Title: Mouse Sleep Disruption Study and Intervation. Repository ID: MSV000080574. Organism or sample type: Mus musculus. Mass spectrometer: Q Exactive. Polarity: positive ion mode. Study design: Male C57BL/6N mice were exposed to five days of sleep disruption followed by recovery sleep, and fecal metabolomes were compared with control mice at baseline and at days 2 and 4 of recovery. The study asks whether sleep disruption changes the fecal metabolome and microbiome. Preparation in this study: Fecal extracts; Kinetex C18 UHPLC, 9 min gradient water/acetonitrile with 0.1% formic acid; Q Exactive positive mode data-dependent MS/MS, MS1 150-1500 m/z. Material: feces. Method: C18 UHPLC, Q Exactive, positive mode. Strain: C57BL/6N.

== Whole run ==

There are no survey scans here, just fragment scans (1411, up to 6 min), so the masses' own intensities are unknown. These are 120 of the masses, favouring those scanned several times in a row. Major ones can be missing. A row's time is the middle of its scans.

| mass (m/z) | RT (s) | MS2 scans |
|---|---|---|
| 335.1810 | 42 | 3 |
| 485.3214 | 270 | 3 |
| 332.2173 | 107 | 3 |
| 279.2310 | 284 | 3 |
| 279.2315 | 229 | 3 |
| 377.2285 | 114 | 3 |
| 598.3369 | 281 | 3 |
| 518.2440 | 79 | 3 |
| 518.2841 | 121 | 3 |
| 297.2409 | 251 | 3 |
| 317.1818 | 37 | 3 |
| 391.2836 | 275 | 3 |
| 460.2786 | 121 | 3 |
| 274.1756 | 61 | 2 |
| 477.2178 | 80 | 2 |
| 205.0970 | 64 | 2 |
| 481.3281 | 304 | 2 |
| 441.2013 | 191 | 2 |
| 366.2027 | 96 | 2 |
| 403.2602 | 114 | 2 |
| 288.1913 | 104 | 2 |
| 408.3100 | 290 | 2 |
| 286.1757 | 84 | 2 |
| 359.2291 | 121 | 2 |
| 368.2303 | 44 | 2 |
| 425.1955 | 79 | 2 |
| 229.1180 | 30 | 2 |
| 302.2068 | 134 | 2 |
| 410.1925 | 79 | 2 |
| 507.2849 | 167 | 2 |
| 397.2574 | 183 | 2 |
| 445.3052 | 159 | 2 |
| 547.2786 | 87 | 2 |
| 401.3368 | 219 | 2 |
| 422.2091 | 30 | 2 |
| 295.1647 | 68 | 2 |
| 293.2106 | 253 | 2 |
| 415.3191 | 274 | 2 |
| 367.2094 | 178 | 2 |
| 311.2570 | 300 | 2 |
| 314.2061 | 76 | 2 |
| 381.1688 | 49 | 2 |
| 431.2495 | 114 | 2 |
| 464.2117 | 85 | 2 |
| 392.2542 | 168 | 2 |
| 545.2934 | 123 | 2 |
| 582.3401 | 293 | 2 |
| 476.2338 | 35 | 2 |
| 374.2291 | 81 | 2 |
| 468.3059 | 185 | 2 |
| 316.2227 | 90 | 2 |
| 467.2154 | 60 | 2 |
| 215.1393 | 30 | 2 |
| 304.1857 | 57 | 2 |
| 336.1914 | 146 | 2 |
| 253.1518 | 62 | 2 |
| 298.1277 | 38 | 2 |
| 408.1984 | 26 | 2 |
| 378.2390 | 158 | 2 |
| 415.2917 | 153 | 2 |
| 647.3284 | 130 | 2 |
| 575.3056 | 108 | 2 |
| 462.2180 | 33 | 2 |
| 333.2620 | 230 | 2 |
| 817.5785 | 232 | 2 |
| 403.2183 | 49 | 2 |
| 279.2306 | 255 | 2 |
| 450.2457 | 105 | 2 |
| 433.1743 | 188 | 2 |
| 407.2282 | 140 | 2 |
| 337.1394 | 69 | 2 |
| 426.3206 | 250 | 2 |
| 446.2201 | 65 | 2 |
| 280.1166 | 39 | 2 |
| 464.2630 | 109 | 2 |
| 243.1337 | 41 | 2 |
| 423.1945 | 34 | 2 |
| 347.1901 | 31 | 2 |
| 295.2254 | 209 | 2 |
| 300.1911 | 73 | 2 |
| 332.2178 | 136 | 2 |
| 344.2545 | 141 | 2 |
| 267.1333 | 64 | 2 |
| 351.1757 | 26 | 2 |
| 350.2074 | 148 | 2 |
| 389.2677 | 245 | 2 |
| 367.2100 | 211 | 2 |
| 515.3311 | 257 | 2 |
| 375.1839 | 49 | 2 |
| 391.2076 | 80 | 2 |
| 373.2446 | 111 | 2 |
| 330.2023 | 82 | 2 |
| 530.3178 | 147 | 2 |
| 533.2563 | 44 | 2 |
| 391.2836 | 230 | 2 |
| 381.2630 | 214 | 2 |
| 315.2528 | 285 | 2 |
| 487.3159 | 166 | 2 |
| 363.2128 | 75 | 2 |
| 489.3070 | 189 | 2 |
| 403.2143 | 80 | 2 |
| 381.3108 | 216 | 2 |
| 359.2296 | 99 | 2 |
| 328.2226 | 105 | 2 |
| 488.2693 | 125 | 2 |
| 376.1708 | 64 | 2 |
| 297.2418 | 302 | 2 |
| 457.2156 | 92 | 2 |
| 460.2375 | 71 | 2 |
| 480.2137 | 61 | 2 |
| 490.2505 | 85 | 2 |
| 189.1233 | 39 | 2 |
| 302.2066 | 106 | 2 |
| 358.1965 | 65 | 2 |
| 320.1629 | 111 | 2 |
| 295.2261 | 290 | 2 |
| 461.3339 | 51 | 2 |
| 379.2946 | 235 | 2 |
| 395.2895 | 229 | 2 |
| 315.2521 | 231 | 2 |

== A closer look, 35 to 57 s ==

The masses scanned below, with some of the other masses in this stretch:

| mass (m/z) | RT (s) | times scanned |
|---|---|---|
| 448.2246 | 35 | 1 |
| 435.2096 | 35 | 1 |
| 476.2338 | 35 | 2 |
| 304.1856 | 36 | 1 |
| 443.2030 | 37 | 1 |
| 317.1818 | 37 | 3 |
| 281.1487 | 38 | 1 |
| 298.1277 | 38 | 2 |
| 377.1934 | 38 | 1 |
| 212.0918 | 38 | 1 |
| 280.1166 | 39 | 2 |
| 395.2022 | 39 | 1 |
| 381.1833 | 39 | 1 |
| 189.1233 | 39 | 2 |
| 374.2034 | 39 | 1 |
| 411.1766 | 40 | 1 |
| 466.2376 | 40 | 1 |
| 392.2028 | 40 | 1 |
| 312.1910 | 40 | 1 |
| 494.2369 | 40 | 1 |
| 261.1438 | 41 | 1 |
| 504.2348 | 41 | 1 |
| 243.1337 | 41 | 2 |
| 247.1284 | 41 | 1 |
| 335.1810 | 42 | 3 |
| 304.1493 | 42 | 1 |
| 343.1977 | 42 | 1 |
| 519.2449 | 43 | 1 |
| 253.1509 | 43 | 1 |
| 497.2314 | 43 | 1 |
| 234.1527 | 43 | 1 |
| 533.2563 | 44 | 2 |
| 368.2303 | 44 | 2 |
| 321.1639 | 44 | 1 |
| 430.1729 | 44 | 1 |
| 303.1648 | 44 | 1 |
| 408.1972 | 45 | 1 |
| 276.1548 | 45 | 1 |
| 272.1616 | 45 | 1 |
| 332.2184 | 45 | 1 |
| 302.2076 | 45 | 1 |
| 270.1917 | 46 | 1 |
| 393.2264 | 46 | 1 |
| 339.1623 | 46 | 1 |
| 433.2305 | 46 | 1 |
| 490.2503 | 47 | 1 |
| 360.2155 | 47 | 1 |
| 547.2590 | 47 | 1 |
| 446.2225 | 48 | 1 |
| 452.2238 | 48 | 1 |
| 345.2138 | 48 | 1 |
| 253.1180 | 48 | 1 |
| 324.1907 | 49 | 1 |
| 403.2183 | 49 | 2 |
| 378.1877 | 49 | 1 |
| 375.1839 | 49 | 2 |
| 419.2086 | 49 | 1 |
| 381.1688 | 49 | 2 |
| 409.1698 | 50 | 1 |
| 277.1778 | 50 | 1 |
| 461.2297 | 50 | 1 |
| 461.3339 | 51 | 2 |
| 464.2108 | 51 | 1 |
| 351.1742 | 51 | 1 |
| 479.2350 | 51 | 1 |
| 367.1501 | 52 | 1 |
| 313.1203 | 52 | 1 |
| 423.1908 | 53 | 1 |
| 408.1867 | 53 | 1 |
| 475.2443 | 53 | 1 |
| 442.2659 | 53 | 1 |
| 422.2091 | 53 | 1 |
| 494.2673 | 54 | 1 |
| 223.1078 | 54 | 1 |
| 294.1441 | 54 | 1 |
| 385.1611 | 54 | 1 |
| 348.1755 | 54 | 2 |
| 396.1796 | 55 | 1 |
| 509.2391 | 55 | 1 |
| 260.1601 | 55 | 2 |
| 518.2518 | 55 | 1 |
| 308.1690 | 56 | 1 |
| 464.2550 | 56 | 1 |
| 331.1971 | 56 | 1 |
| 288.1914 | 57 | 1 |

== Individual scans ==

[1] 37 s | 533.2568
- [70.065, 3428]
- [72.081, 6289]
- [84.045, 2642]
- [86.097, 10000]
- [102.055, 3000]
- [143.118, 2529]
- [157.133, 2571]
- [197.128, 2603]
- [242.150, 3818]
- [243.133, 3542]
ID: Ranked ion formulas (unconfirmed): C20H41N2O14+, score 0.12. By mass alone: 102.055 C4H8NO2+, 86.097 C5H12N+, 84.045 C4H6NO+, 72.081 C4H10N+, 70.065 C4H8N+.

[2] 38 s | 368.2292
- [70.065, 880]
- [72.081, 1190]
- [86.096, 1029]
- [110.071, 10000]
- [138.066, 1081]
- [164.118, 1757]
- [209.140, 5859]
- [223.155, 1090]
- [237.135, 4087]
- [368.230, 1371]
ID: Likely formula C17H29N5O4 ([M+H]+, ion C17H30N5O4+). Estimated probability 1.00.
Candidates for C17H29N5O4 [M+H]+, with the chance of each: CCC(C)C(NC(=O)C(NC(=O)C(N)Cc1cnc[nH]1)C(C)C)C(=O)O, p=17%; CC(C)CC(NC(=O)C(NC(=O)C(N)Cc1cnc[nH]1)C(C)C)C(=O)O, p=6%; none of these, p=77%
Annotated peaks: 70.065 C4H8N+; 72.081 C4H10N+; 86.096 C5H12N+; 110.071 C5H8N3+; 138.066 C6H8N3O+; 164.118 C9H14N3+; 209.140 C10H17N4O+; 223.155 C11H19N4O+; 237.135 C11H17N4O2+; 368.230 C17H30N5O4+ precursor

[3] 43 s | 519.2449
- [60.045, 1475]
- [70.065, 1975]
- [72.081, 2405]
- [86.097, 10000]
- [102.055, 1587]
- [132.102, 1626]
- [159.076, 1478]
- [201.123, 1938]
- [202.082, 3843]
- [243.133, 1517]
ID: By mass alone: 102.055 C4H8NO2+, 86.097 C5H12N+, 72.081 C4H10N+, 70.065 C4H8N+, 60.045 C2H6NO+.

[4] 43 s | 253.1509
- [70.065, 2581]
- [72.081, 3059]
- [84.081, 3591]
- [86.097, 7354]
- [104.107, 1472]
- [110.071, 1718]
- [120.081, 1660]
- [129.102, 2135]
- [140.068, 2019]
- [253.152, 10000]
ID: Tentative composition C11H22N2NaO3+. Estimated probability 0.50.
Annotated peaks: 70.065 C4H8N+; 72.081 C4H10N+; 84.081 C5H10N+; 86.097 C5H12N+; 104.107 C5H14NO+; 140.068 C5H11NNaO2+; 253.152 C11H22N2NaO3+ precursor

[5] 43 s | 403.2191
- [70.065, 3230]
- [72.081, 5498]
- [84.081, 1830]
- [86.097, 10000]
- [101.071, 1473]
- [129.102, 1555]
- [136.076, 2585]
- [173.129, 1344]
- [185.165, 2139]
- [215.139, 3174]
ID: Tentative composition C17H31N4O7+. Estimated probability 0.53.
Annotated peaks: 70.065 C4H8N+; 72.081 C4H10N+; 84.081 C5H10N+; 86.097 C5H12N+; 101.071 C4H9N2O+; 136.076 C8H10NO+; 173.129 C8H17N2O2+; 185.165 C10H21N2O+; 215.139 C10H19N2O3+

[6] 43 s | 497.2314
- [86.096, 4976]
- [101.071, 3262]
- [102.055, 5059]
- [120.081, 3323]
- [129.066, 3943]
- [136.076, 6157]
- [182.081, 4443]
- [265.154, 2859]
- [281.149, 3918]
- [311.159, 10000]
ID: Tentative composition C19H34N6NaO8+. Another ion of the same compound would help confirm this. Estimated probability 0.72.
Annotated peaks: 86.096 C5H12N+; 101.071 C4H9N2O+; 102.055 C4H8NO2+; 129.066 C5H9N2O2+; 136.076 C8H10NO+; 182.081 C9H12NO3+

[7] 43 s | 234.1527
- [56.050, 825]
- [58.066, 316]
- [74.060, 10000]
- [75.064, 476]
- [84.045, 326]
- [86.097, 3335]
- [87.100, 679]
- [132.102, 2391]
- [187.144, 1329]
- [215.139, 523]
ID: [M+H]+ of C10H20N2O4; a weak lead is Ile-Thr, CCC(C)C(N)C(=O)NC(C(=O)O)C(C)O or something close to it. Estimated probability 0.50. Likely class: Carboxylic acids and derivatives. The selected precursor is its M+1 isotope peak.

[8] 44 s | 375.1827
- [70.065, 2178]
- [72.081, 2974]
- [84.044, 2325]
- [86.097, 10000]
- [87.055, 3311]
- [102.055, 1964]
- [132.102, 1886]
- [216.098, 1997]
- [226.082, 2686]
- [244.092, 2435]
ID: By mass alone: 102.055 C4H8NO2+, 87.055 C3H7N2O+, 86.097 C5H12N+, 84.044 C4H6NO+, 72.081 C4H10N+, 70.065 C4H8N+.

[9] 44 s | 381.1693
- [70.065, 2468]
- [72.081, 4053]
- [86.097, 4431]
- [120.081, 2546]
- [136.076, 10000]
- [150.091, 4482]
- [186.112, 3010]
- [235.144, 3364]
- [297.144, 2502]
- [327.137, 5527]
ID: Ranked ion formulas (unconfirmed): C15H29N2O7S+, score 0.13. Losses from the precursor: 3 H2O to 327.137. By mass alone: 86.097 C5H12N+, 72.081 C4H10N+, 70.065 C4H8N+.

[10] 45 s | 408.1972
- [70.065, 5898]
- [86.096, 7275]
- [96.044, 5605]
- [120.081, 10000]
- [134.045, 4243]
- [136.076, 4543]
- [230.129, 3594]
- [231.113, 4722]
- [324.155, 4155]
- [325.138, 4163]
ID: Tentative composition C16H30N3O9+. A better scan would help confirm this. Estimated probability 0.58.
Annotated peaks: 70.065 C4H8N+; 86.096 C5H12N+; 96.044 C5H6NO+; 134.045 C4H8NO4+; 136.076 C8H10NO+; 230.129 C13H16N3O+; 231.113 C13H15N2O2+; 324.155 C15H22N3O5+; 325.138 C15H21N2O6+

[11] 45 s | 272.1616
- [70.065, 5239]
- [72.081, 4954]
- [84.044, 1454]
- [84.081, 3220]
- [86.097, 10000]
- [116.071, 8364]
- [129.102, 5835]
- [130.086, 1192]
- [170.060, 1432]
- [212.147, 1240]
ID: Likely formula C12H21N3O4 ([M+H]+, ion C12H22N3O4+). Estimated probability 0.74.
Candidates for C12H21N3O4 [M+H]+, with the chance of each: Gly-Val-Pro, CC(C)C(NC(=O)CN)C(=O)N1CCCC1C(=O)O, p=8%; CCC(C)C(NC(N)=O)C(=O)N1CCCC1C(=O)O (in silico), p=3%; none of these, p=89%
Annotated peaks: 70.065 C4H8N+; 72.081 C4H10N+; 84.044 C4H6NO+; 84.081 C5H10N+; 86.097 C5H12N+; 116.071 C5H10NO2+; 130.086 C6H12NO2+

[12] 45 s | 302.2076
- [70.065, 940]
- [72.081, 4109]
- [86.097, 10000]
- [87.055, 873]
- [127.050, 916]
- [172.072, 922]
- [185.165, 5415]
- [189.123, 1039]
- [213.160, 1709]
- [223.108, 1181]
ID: Tentative composition C14H28N3O4+. Estimated probability 0.63.
Candidates for C14H27N3O4 [M+H]+, with the chance of each: Leu-Val-Ala, CC(C)CC(N)C(=O)NC(C(=O)NC(C)C(=O)O)C(C)C, p=9%; Leu-Ala-Val, CC(C)CC(N)C(=O)NC(C)C(=O)NC(C(=O)O)C(C)C, p=8%; Ile-Val-Ala, CCC(C)C(N)C(=O)NC(C(=O)NC(C)C(=O)O)C(C)C, p=6%; Val-Leu-Ala, CC(C)CC(NC(=O)C(N)C(C)C)C(=O)NC(C)C(=O)O, p=6%; Val-Ile-Ala, CCC(C)C(NC(=O)C(N)C(C)C)C(=O)NC(C)C(=O)O, p=6%; none of these, p=65%
Annotated peaks: 70.065 C4H8N+; 72.081 C4H10N+; 86.097 C5H12N+; 87.055 C3H7N2O+; 127.050 C5H7N2O2+; 172.072 C6H10N3O3+; 185.165 C10H21N2O+; 189.123 C8H17N2O3+; 213.160 C11H21N2O2+ loss of C3H7NO2

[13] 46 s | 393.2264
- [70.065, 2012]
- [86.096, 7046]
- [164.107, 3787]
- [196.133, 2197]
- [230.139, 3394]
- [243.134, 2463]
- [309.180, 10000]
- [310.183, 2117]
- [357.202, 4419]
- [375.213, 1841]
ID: By mass alone: 86.096 C5H12N+, 70.065 C4H8N+.

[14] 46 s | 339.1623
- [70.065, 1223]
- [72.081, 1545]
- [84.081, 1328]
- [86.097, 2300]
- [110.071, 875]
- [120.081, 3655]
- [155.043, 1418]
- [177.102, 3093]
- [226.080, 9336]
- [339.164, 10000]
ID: Likely formula C13H24N4O5 ([M+Na]+, ion C13H24N4NaO5+). Estimated probability 0.74.
Annotated peaks: 70.065 C4H8N+; 72.081 C4H10N+; 84.081 C5H10N+; 86.097 C5H12N+; 110.071 C5H8N3+; 155.043 C4H8N2NaO3+; 177.102 C10H13N2O+; 226.080 C7H13N3NaO4+; 339.164 C13H24N4NaO5+ precursor

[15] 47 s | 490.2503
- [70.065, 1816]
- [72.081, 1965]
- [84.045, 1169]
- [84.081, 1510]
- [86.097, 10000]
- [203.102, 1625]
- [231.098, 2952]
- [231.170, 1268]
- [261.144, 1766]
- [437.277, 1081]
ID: Likely formula C20H35N5O9 ([M+H]+, ion C20H36N5O9+). A better scan would help confirm this. Estimated probability 0.77.
Annotated peaks: 70.065 C4H8N+; 72.081 C4H10N+; 84.045 C4H6NO+; 84.081 C5H10N+; 86.097 C5H12N+; 203.102 C8H15N2O4+; 231.098 C9H15N2O5+; 231.170 C11H23N2O3+; 261.144 C11H21N2O5+

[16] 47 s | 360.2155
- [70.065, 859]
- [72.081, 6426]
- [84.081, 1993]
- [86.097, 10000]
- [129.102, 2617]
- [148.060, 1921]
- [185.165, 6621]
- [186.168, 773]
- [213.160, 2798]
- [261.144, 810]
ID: [M+H]+ of C16H29N3O6; a weak lead is Leu-Val-Glu, CC(C)CC(N)C(=O)NC(C(=O)NC(CCC(=O)O)C(=O)O)C(C)C or something close to it. Estimated probability 0.50.
Candidates for C16H29N3O6 [M+H]+, with the chance of each: Leu-Val-Glu, CC(C)CC(N)C(=O)NC(C(=O)NC(CCC(=O)O)C(=O)O)C(C)C, p=8%; Val-Leu-Glu, CC(C)CC(NC(=O)C(N)C(C)C)C(=O)NC(CCC(=O)O)C(=O)O, p=6%; none of these, p=86%
Annotated peaks: 70.065 C4H8N+; 72.081 C4H10N+; 84.081 C5H10N+; 86.097 C5H12N+; 148.060 C5H10NO4+; 185.165 C10H21N2O+; 213.160 C11H21N2O2+; 261.144 C11H21N2O5+ loss of C5H9NO

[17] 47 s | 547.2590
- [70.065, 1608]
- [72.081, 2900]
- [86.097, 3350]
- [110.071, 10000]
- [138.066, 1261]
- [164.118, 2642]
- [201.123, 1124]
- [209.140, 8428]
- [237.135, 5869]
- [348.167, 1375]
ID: By mass alone: 86.097 C5H12N+, 72.081 C4H10N+, 70.065 C4H8N+.

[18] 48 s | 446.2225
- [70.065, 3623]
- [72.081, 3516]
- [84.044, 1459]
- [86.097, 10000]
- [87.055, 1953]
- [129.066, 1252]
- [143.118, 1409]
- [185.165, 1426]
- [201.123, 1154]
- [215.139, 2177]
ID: Tentative composition C18H32N5O8+. Another ion of the same compound would help confirm this. Estimated probability 0.62.
Annotated peaks: 70.065 C4H8N+; 72.081 C4H10N+; 84.044 C4H6NO+; 86.097 C5H12N+; 87.055 C3H7N2O+; 129.066 C5H9N2O2+; 143.118 C7H15N2O+; 185.165 C10H21N2O+; 201.123 C9H17N2O3+; 215.139 C10H19N2O3+

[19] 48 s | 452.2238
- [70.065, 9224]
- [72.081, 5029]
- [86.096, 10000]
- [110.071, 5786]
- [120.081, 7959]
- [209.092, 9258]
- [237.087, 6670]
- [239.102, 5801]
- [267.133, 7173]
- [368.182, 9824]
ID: By mass alone: 86.096 C5H12N+, 72.081 C4H10N+, 70.065 C4H8N+.

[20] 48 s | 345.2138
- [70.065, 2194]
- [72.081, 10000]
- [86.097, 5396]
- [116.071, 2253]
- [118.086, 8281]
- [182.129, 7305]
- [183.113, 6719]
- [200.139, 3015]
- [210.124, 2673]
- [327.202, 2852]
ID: [M+H]+ of C15H28N4O5; a weak lead is Gln-Val-Val, CC(C)C(NC(=O)C(NC(=O)C(N)CCC(N)=O)C(C)C)C(=O)O or something close to it. Estimated probability 0.51.
Candidates for C15H28N4O5 [M+H]+, with the chance of each: Gln-Val-Val, CC(C)C(NC(=O)C(NC(=O)C(N)CCC(N)=O)C(C)C)C(=O)O, p=39%; none of these, p=61%
Annotated peaks: 70.065 C4H8N+; 72.081 C4H10N+; 86.097 C5H12N+; 116.071 C5H10NO2+; 118.086 C5H12NO2+; 182.129 C9H16N3O+; 183.113 C9H15N2O2+; 200.139 C9H18N3O2+; 210.124 C10H16N3O2+; 327.202 C15H27N4O4+ loss of H2O

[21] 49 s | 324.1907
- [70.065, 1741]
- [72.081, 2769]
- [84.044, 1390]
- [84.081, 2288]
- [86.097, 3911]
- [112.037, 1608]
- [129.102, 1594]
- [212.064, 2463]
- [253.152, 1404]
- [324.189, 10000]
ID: Tentative composition C14H27N3NaO4+. Estimated probability 0.57.
Annotated peaks: 70.065 C4H8N+; 72.081 C4H10N+; 84.044 C4H6NO+; 84.081 C5H10N+; 86.097 C5H12N+; 112.037 C3H7NNaO2+; 212.064 C6H11N3NaO4+; 253.152 C11H22N2NaO3+ loss of C3H5NO; 324.189 C14H27N3NaO4+ precursor

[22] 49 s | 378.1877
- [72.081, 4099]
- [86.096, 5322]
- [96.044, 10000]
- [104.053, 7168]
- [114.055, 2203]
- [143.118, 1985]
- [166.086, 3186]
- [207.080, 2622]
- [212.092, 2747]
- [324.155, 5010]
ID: Losses from the precursor: 3 H2O to 324.155. By mass alone: 114.055 C5H8NO2+, 86.096 C5H12N+, 72.081 C4H10N+.

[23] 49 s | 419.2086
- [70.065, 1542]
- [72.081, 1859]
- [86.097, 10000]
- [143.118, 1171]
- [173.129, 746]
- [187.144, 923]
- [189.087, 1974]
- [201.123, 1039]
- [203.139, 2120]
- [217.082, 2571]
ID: Tentative composition C17H31N4O8+. Estimated probability 0.78.
Annotated peaks: 70.065 C4H8N+; 72.081 C4H10N+; 86.097 C5H12N+; 143.118 C7H15N2O+; 173.129 C8H17N2O2+; 187.144 C9H19N2O2+; 189.087 C7H13N2O4+; 201.123 C9H17N2O3+; 203.139 C9H19N2O3+; 217.082 C8H13N2O5+

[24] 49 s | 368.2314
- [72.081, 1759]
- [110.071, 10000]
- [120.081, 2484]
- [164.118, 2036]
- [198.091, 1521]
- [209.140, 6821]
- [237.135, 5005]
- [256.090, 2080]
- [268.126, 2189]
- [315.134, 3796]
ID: Likely formula C17H29N5O4 ([M+H]+, ion C17H30N5O4+). Estimated probability 0.94.
Candidates for C17H29N5O4 [M+H]+, with the chance of each: CCC(C)C(NC(=O)C(NC(=O)C(N)Cc1cnc[nH]1)C(C)C)C(=O)O, p=17%; CC(C)CC(NC(=O)C(NC(=O)C(N)Cc1cnc[nH]1)C(C)C)C(=O)O, p=6%; none of these, p=77%
Annotated peaks: 72.081 C4H10N+; 110.071 C5H8N3+; 164.118 C9H14N3+; 198.091 C13H12NO+; 209.140 C10H17N4O+; 237.135 C11H17N4O2+

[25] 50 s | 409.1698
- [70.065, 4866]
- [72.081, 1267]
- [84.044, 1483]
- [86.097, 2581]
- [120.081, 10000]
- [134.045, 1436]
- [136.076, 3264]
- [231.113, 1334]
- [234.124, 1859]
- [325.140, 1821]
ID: By mass alone: 86.097 C5H12N+, 84.044 C4H6NO+, 72.081 C4H10N+, 70.065 C4H8N+.

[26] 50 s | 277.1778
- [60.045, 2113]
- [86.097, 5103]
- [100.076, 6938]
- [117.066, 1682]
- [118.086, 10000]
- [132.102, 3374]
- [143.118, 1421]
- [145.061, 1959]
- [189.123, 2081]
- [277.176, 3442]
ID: Likely formula C12H24N2O5 ([M+H]+, ion C12H25N2O5+). Estimated probability 0.74.
Annotated peaks: 60.045 C2H6NO+; 86.097 C5H12N+; 100.076 C5H10NO+; 117.066 C4H9N2O2+; 118.086 C5H12NO2+; 132.102 C6H14NO2+; 143.118 C7H15N2O+; 145.061 C5H9N2O3+; 189.123 C8H17N2O3+ loss of C4H8O2; 277.176 C12H25N2O5+ precursor

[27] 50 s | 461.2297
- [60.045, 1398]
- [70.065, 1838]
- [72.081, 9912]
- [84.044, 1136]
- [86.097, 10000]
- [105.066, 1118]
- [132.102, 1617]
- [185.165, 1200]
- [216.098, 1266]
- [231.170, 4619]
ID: By mass alone: 86.097 C5H12N+, 84.044 C4H6NO+, 72.081 C4H10N+, 70.065 C4H8N+, 60.045 C2H6NO+.

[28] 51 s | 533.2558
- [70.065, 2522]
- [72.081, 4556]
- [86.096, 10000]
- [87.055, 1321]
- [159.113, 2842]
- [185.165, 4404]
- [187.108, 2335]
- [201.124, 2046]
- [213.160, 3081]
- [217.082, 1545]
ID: By mass alone: 87.055 C3H7N2O+, 86.096 C5H12N+, 72.081 C4H10N+, 70.065 C4H8N+.

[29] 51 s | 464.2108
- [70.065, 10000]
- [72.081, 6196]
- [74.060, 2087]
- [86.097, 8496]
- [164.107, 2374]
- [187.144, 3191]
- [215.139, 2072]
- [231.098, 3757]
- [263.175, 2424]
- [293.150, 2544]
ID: By mass alone: 86.097 C5H12N+, 74.060 C3H8NO+, 72.081 C4H10N+, 70.065 C4H8N+.

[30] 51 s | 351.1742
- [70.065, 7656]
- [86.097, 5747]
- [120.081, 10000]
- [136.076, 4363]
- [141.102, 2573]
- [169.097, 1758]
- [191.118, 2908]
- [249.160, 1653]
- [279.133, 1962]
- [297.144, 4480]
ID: Tentative composition C14H27N2O8+. Estimated probability 0.57.
Annotated peaks: 70.065 C4H8N+; 86.097 C5H12N+; 136.076 C8H10NO+; 141.102 C7H13N2O+; 169.097 C8H13N2O2+; 191.118 C11H15N2O+; 279.133 C14H19N2O4+; 297.144 C14H21N2O5+ loss of 3 H2O

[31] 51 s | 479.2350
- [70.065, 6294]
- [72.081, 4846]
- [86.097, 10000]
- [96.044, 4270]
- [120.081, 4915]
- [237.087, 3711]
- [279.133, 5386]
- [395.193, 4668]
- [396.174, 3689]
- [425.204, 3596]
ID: Losses from the precursor: 3 H2O to 425.204. By mass alone: 86.097 C5H12N+, 72.081 C4H10N+, 70.065 C4H8N+.

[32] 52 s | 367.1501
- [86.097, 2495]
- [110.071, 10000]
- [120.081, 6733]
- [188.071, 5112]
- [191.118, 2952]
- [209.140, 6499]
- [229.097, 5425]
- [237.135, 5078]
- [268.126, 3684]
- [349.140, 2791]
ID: Likely formula C17H22N2O7 ([M+H]+, ion C17H23N2O7+). A better scan would help confirm this. Estimated probability 0.91.
Candidates for C17H22N2O7 [M+H]+, with the chance of each: 1-beta-D-Glucopyranosyl-L-tryptophan, NC(Cc1cn(C2OC(CO)C(O)C(O)C2O)c2ccccc12)C(=O)O, p=8%; Tryptophan 2-C-mannoside, NC(Cc1c(C2OC(CO)C(O)C(O)C2O)[nH]c2ccccc12)C(=O)O, p=5%; none of these, p=87%
Annotated peaks: 86.097 C5H12N+; 188.071 C11H10NO2+; 191.118 C11H15N2O+; 229.097 C13H13N2O2+; 349.140 C17H21N2O6+ loss of H2O

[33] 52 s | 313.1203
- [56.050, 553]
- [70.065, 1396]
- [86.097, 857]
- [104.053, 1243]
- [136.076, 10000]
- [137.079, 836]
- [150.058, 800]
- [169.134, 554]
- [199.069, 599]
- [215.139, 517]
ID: [M+H]+ of C14H20N2O4S; probably Methionyl-tyrosine, CSCCC(N)C(=O)NC(Cc1ccc(O)cc1)C(=O)O or a near isomer. Estimated probability 0.71. Likely class: Carboxylic acids and derivatives.
Annotated peaks: 56.050 C3H6N+; 70.065 C4H8N+; 86.097 C5H12N+; 104.053 C4H10NS+; 136.076 C8H10NO+; 150.058 C5H12NO2S+; 169.134 C9H17N2O+; 215.139 C10H19N2O3+ loss of C4H2OS

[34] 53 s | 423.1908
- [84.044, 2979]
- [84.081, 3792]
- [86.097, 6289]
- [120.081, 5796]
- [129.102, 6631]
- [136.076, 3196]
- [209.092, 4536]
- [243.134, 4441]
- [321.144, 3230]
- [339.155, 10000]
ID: By mass alone: 86.097 C5H12N+, 84.081 C5H10N+, 84.044 C4H6NO+.

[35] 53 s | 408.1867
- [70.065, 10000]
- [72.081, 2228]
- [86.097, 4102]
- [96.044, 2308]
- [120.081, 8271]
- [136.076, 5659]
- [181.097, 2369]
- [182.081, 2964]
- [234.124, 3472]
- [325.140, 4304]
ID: By mass alone: 86.097 C5H12N+, 72.081 C4H10N+, 70.065 C4H8N+.

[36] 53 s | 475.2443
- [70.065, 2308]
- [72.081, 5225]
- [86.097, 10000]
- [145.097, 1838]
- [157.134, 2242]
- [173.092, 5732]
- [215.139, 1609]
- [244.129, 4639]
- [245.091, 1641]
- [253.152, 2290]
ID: By mass alone: 86.097 C5H12N+, 72.081 C4H10N+, 70.065 C4H8N+.

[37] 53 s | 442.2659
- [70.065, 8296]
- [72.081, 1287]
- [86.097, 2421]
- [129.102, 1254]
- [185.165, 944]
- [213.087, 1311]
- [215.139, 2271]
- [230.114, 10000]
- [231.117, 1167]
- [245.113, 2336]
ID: Likely formula C20H35N5O6 ([M+H]+, ion C20H36N5O6+). A better scan would help confirm this. Estimated probability 0.88.
Annotated peaks: 70.065 C4H8N+; 72.081 C4H10N+; 86.097 C5H12N+; 185.165 C10H21N2O+; 213.087 C9H13N2O4+; 215.139 C10H19N2O3+; 230.114 C9H16N3O4+; 245.113 C10H17N2O5+

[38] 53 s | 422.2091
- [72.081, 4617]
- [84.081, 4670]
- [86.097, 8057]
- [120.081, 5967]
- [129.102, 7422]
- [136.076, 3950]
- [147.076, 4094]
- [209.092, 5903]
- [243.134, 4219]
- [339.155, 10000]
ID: Tentative composition C17H32N3O9+. This spectrum alone may not be enough to confirm it. Estimated probability 0.52.
Annotated peaks: 72.081 C4H10N+; 84.081 C5H10N+; 86.097 C5H12N+; 136.076 C8H10NO+; 147.076 C5H11N2O3+; 209.092 C10H13N2O3+; 243.134 C11H19N2O4+; 339.155 C16H23N2O6+

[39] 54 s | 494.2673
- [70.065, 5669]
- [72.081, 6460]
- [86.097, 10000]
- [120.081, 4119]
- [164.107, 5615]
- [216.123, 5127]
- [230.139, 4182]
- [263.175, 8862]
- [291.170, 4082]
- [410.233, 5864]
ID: Ranked ion formulas (unconfirmed): C26H41NO6P+, score 0.13. By mass alone: 86.097 C5H12N+, 72.081 C4H10N+, 70.065 C4H8N+.

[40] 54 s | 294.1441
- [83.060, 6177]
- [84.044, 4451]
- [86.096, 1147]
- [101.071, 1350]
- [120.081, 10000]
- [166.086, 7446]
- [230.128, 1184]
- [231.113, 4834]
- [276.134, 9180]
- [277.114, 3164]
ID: [M+H]+ of C14H19N3O4; a weak lead is Gln-Phe, NC(=O)CCC(N)C(=O)NC(Cc1ccccc1)C(=O)O or something close to it. Estimated probability 0.68. Likely class: Carboxylic acids and derivatives.
Annotated peaks: 83.060 C4H7N2+; 84.044 C4H6NO+; 86.096 C5H12N+; 101.071 C4H9N2O+; 166.086 C9H12NO2+; 230.128 C13H16N3O+ loss of CH2O2 + H2O; 231.113 C13H15N2O2+ loss of CH5NO2; 276.134 C14H18N3O3+ loss of H2O

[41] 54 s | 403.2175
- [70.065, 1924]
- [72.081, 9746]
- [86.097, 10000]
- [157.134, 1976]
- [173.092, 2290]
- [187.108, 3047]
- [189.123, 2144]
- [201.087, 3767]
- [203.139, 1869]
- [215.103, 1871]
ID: Likely formula C17H30N4O7 ([M+H]+, ion C17H31N4O7+). Estimated probability 0.73.
Annotated peaks: 70.065 C4H8N+; 72.081 C4H10N+; 86.097 C5H12N+; 157.134 C8H17N2O+; 173.092 C7H13N2O3+; 187.108 C8H15N2O3+; 189.123 C8H17N2O3+; 201.087 C8H13N2O4+; 203.139 C9H19N2O3+; 215.103 C9H15N2O4+

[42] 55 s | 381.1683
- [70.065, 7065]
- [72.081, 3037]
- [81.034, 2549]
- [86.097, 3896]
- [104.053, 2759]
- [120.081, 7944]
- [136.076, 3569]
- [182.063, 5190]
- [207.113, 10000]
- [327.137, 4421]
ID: Ranked ion formulas (unconfirmed): C15H29N2O7S+, score 0.44. Losses from the precursor: 3 H2O to 327.137. By mass alone: 86.097 C5H12N+, 72.081 C4H10N+, 70.065 C4H8N+.

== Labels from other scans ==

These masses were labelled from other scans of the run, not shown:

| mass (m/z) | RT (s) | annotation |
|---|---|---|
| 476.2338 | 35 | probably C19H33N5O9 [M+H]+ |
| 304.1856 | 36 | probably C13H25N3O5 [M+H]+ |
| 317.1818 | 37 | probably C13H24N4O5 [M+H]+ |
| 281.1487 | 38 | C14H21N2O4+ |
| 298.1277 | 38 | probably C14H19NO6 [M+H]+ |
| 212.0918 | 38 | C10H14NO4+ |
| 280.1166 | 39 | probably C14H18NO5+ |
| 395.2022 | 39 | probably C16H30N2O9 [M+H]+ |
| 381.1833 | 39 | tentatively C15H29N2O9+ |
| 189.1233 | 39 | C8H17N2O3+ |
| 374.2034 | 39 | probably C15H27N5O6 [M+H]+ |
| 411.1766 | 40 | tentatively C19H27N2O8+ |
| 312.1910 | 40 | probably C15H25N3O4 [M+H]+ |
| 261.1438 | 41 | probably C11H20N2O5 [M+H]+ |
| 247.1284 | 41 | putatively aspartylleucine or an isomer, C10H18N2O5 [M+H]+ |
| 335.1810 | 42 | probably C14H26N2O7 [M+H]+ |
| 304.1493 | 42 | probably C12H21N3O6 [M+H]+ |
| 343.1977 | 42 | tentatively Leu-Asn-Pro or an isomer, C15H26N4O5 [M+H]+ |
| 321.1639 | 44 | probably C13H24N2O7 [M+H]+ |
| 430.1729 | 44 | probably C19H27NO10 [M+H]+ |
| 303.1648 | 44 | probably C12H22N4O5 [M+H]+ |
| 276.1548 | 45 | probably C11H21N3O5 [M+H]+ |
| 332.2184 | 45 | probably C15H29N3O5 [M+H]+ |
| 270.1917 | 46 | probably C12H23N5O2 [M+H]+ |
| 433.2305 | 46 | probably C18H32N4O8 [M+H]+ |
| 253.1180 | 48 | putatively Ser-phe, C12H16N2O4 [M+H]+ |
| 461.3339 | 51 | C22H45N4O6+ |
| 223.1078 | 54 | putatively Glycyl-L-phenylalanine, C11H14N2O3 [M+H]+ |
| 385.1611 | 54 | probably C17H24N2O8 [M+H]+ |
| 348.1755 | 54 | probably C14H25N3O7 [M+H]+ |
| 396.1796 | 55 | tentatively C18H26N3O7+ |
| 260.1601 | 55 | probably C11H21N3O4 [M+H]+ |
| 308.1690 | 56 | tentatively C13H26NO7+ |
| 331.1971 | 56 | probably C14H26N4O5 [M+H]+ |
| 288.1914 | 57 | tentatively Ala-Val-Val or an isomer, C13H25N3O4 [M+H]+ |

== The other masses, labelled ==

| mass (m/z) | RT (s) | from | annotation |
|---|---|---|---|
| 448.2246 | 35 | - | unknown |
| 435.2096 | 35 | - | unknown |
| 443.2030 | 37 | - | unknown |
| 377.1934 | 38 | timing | probably [M+H-H2O]+ of the molecule that gives 395.2022 (C16H30N2O9) |
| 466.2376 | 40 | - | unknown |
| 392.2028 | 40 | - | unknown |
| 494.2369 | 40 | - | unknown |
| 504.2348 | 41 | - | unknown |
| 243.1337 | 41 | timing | probably [M+H-H2O]+ of the molecule that gives 261.1438 (C11H20N2O5) |
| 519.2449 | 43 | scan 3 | unknown |
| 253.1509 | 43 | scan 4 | tentatively C11H22N2NaO3+ |
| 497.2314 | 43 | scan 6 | tentatively C19H34N6NaO8+ |
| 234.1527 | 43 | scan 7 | perhaps an isotope peak of C10H21N2O4+ |
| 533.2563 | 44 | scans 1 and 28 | unknown |
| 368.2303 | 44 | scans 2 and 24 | probably C17H29N5O4 [M+H]+ |
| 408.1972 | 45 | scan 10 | tentatively C16H30N3O9+ |
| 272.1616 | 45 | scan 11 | probably C12H21N3O4 [M+H]+ |
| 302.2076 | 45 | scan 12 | tentatively C14H28N3O4+ |
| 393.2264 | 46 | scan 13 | unknown |
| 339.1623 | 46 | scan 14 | probably C13H24N4O5 [M+Na]+ |
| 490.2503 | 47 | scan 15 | probably C20H35N5O9 [M+H]+ |
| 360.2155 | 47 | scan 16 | tentatively Leu-Val-Glu or an isomer, C16H29N3O6 [M+H]+ |
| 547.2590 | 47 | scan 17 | unknown |
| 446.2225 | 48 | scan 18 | tentatively C18H32N5O8+ |
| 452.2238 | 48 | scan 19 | unknown |
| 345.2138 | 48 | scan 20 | tentatively Gln-Val-Val or an isomer, C15H28N4O5 [M+H]+ |
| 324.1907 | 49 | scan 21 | tentatively C14H27N3NaO4+ |
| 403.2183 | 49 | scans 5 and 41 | probably C17H30N4O7 [M+H]+ |
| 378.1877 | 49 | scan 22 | unknown |
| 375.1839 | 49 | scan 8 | unknown |
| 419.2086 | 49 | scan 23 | tentatively C17H31N4O8+ |
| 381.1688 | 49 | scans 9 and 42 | unknown |
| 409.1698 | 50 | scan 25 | unknown |
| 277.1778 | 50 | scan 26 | probably C12H24N2O5 [M+H]+ |
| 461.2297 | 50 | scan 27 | unknown |
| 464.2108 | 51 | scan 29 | unknown |
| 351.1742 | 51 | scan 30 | tentatively C14H27N2O8+ |
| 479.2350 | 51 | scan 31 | unknown |
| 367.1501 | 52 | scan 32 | probably C17H22N2O7 [M+H]+ |
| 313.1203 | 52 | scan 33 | likely Methionyl-tyrosine or an isomer, C14H20N2O4S [M+H]+ |
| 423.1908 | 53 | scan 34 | unknown |
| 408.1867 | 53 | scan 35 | unknown |
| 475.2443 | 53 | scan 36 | unknown |
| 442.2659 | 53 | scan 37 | probably C20H35N5O6 [M+H]+ |
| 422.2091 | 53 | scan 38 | tentatively C17H32N3O9+ |
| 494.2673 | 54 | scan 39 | unknown |
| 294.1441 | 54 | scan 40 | tentatively Gln-Phe or an isomer, C14H19N3O4 [M+H]+ |
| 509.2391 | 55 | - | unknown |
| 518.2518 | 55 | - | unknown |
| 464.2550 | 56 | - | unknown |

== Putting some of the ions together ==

- At 39 s, 2 masses probably come from one molecule, C16H30N2O9: 395.2022 [M+H]+ and 377.1934 [M+H-H2O]+.
- At 41 s, 2 masses probably come from one molecule, C11H20N2O5: 261.1438 [M+H]+ and 243.1337 [M+H-H2O]+.